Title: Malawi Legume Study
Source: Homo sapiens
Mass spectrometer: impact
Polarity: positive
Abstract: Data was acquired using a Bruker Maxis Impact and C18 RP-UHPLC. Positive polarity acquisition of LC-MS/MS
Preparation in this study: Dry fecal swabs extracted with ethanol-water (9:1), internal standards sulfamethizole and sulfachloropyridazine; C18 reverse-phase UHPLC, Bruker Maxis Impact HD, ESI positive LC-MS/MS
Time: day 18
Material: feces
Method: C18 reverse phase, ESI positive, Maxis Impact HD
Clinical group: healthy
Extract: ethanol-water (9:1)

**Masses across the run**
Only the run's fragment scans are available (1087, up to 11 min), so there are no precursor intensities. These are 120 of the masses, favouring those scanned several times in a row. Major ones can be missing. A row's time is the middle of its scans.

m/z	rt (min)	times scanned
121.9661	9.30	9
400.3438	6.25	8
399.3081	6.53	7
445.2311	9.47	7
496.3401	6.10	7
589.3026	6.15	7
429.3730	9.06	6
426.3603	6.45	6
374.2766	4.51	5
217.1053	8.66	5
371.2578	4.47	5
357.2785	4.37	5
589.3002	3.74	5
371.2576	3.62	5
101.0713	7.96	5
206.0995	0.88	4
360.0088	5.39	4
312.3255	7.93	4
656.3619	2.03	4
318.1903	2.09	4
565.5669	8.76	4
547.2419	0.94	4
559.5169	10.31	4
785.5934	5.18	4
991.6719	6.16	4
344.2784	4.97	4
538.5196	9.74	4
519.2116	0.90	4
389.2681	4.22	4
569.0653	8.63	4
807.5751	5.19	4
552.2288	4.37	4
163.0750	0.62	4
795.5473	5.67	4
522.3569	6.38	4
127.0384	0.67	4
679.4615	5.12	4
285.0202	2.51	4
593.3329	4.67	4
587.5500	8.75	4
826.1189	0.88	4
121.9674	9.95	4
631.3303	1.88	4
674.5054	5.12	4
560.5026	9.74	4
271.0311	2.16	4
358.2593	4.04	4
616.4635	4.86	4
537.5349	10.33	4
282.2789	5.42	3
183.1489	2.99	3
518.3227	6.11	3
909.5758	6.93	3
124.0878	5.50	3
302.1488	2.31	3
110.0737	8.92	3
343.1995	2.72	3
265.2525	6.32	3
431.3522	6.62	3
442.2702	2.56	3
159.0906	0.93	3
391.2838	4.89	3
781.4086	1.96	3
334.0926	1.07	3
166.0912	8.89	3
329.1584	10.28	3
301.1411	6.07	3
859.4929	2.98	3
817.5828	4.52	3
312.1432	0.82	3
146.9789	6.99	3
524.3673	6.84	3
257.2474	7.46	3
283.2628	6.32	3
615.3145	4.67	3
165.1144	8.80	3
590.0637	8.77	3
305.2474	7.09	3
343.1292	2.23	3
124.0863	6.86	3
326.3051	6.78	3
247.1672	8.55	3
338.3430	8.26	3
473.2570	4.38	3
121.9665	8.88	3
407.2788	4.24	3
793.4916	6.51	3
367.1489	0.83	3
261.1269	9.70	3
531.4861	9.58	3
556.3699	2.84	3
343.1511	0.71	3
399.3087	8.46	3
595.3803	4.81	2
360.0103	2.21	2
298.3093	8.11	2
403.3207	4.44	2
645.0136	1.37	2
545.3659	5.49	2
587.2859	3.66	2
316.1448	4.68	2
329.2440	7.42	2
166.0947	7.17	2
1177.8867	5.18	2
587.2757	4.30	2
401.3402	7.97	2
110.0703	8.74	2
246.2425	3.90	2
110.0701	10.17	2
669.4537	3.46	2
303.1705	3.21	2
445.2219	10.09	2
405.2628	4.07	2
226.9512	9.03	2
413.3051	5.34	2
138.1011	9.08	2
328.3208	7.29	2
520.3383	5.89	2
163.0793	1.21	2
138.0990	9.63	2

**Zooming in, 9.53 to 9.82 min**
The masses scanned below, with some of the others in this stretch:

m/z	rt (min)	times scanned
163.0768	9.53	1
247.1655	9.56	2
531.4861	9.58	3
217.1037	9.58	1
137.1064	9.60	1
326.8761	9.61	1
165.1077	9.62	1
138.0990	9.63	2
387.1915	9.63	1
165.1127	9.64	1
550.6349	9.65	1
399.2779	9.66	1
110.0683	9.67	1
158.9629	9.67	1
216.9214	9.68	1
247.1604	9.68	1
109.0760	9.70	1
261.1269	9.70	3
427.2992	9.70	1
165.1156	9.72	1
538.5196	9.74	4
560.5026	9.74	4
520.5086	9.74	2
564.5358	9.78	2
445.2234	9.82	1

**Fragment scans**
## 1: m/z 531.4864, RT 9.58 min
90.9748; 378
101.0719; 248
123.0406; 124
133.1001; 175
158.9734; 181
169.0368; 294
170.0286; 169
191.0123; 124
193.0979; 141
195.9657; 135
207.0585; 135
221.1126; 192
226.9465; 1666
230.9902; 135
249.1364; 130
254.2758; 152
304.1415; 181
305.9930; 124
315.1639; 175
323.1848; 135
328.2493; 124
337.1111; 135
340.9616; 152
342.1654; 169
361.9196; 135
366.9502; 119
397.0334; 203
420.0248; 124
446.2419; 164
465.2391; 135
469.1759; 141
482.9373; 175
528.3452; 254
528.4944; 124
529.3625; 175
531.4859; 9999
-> Ion formula C32H64N2NaO2+; adduct and structure open. Another ion of the same compound would help confirm this.

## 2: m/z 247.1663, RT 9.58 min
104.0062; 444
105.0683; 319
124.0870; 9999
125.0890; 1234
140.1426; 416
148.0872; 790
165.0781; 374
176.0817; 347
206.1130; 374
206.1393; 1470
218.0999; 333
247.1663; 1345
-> Tentative composition C12H19N6+. This scan alone may not settle the call.
Assigned peaks: 124.0870 C6H10N3+; 148.0872 C8H10N3+ (C4H9N3 lost); 206.1393 C10H16N5+ (C2H3N lost); 247.1663 C12H19N6+ (precursor)

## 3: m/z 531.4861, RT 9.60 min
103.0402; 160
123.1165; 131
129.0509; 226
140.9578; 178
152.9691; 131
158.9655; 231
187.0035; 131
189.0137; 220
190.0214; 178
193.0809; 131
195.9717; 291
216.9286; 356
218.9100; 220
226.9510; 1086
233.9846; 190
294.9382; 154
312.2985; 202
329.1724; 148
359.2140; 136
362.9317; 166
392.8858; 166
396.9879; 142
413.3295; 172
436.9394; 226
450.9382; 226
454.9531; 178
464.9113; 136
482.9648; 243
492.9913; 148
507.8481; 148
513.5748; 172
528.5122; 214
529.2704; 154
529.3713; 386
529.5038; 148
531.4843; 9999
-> Ion formula C32H64N2NaO2+; adduct and structure open. Another ion of the same compound would help confirm this.

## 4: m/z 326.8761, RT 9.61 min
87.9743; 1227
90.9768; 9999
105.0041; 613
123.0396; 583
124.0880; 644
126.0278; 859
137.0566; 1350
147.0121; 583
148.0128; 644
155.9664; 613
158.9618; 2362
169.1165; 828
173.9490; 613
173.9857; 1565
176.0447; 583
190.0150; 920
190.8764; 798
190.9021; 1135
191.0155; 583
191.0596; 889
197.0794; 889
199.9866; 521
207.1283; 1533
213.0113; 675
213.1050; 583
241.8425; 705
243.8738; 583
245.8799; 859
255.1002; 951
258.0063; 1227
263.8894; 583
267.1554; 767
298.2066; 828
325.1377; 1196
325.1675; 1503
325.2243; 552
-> Reads as salt cluster ion (C2H6O6Cl2Na4K+). This scan alone may not settle the call.

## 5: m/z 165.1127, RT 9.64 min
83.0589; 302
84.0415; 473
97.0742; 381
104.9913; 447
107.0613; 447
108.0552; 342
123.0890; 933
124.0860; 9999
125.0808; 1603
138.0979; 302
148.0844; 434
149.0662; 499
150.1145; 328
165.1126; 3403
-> Ion formula C8H13N4+; adduct and structure open. This scan alone may not settle the call.
Assigned peaks: 107.0613 C6H7N2+ (C2H6N2 lost); 124.0860 C6H10N3+ (C2H3N lost); 165.1126 C8H13N4+ (precursor)

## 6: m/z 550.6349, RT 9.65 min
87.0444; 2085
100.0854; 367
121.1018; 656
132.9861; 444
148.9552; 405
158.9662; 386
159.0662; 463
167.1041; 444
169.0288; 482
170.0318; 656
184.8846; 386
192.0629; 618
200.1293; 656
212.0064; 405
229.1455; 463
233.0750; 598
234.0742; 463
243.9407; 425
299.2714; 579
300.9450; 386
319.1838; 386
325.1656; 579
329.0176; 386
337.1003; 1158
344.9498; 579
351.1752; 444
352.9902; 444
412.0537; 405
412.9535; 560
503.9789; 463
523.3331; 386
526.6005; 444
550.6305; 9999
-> Low-mass fragments fit 121.1018 C9H13+, 87.0444 C4H7O2+. Formula: undetermined. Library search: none.

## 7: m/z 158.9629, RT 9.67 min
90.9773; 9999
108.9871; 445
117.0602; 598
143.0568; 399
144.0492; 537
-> Likely salt cluster ion. This scan alone may not settle the call.

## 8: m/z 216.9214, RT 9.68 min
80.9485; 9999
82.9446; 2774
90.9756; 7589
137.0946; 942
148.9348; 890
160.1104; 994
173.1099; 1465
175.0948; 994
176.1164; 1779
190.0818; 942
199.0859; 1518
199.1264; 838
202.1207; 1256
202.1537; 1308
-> Tentative composition C5H4Cl3O3+. This scan alone may not settle the call.

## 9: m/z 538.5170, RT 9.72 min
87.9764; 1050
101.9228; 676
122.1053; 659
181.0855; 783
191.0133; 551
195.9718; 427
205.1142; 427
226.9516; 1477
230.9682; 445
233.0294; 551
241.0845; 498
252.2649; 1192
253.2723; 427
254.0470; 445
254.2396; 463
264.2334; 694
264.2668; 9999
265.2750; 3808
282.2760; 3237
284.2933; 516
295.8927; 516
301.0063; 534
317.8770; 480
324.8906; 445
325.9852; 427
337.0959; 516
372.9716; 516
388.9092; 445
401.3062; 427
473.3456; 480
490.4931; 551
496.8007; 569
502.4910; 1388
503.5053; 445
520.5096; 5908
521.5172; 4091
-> Ion formula C34H68NO3+; adduct and structure open. This scan alone may not settle the call.

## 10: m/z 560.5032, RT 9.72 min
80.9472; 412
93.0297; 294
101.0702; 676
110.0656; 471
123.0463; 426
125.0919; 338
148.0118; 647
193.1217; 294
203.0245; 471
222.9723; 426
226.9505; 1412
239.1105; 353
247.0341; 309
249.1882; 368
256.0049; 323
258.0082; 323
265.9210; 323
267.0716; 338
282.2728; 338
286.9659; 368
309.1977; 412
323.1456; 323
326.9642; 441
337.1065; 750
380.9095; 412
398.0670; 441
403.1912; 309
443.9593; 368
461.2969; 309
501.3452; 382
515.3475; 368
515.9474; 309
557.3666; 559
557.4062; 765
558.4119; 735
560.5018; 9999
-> Tentative composition C36H66NO3+. This scan alone may not settle the call.

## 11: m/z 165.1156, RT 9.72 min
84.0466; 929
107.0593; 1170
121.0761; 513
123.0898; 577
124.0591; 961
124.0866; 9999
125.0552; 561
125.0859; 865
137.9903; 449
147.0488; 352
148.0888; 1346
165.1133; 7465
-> Losses from the precursor: NH3 to 148.0888. Formula: undetermined. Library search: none.

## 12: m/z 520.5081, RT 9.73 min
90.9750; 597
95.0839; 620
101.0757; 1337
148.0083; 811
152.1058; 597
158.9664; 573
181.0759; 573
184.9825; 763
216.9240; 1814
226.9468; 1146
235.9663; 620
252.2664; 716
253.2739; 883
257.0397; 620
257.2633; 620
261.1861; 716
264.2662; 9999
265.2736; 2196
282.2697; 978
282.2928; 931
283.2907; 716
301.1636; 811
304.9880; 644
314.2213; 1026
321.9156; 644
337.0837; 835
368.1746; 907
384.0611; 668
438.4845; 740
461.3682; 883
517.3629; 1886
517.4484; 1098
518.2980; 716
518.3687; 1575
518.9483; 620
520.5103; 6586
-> Tentative composition C34H66NO2+.

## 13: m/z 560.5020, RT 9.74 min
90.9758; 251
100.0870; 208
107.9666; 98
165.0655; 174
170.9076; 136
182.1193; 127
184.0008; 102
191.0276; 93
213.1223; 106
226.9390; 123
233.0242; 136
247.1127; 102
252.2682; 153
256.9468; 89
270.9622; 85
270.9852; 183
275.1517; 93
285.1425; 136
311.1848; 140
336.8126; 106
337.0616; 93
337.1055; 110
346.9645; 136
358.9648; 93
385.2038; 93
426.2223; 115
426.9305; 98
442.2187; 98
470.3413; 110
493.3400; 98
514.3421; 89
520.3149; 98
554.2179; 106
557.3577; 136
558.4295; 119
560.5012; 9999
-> Tentative composition C36H66NO3+. This scan alone may not settle the call.

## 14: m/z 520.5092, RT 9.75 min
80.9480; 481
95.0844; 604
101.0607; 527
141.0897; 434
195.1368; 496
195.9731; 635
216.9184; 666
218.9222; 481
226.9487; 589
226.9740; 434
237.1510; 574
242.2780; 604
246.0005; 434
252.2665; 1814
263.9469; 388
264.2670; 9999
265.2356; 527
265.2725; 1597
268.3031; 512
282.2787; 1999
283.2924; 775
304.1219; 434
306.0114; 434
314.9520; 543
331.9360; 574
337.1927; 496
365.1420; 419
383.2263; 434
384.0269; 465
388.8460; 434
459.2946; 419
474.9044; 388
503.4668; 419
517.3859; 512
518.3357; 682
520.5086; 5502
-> Ion formula C34H66NO2+; adduct and structure open.

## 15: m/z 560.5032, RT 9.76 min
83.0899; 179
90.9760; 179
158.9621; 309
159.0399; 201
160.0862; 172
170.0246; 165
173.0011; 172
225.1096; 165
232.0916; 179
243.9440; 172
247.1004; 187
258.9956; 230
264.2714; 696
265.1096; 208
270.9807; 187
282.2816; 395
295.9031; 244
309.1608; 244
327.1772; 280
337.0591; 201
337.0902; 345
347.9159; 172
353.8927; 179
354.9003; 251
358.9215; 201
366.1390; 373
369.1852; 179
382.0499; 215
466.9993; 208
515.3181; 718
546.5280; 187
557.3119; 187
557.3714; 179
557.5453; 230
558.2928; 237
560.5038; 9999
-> Tentative composition C36H66NO3+. This scan alone may not settle the call.

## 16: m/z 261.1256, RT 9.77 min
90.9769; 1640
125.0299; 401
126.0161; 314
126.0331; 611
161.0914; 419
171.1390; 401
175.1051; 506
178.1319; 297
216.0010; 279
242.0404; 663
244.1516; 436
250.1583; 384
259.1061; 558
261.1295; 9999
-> Low-mass fragments fit 171.1390 C10H19O2+, 161.0914 C6H13N2O3+. Formula: undetermined. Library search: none.

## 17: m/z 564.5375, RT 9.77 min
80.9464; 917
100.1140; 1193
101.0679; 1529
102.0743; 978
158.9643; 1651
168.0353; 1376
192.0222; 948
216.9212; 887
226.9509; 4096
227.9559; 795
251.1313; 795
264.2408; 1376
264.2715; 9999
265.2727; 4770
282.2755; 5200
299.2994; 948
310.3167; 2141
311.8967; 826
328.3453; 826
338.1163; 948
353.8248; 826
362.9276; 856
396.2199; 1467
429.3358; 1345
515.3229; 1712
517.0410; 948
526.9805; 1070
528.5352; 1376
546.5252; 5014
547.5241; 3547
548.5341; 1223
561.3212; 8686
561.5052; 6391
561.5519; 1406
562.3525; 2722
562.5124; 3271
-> Ion formula C36H70NO3+; adduct and structure open. This scan alone may not settle the call. Some main peaks are unassigned, so the spectrum may be mixed.

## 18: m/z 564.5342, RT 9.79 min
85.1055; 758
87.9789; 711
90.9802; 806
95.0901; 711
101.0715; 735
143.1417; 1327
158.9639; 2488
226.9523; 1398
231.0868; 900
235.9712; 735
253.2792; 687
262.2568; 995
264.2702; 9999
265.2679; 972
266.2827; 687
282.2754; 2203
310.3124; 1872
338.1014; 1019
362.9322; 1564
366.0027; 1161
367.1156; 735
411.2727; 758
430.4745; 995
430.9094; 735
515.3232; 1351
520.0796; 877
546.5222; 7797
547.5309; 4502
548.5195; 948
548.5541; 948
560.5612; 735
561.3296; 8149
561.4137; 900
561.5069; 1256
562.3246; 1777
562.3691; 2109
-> Ion formula C36H70NO3+; adduct and structure open.

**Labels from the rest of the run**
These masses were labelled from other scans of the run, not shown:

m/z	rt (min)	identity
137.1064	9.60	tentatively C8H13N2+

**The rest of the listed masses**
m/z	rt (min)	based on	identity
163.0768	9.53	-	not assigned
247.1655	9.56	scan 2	tentatively C12H19N6+
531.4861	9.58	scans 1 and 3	probably C32H64N2NaO2+
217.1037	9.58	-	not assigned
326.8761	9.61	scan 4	probably a salt cluster ion
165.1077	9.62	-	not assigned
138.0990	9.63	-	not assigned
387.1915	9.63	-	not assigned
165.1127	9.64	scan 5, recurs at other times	probably C8H13N4+ (perhaps background, or a peak's tail)
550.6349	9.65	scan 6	not assigned
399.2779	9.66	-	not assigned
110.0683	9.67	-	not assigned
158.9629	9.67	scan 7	probably a salt cluster ion
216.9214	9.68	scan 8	tentatively C5H4Cl3O3+
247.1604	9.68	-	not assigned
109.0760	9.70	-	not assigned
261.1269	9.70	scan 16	not assigned
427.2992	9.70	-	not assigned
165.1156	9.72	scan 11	not assigned
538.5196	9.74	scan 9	probably C34H68NO3+
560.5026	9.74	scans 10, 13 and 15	tentatively C36H66NO3+
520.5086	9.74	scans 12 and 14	tentatively C34H66NO2+
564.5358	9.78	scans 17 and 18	probably C36H70NO3+ (the spectrum may be mixed)
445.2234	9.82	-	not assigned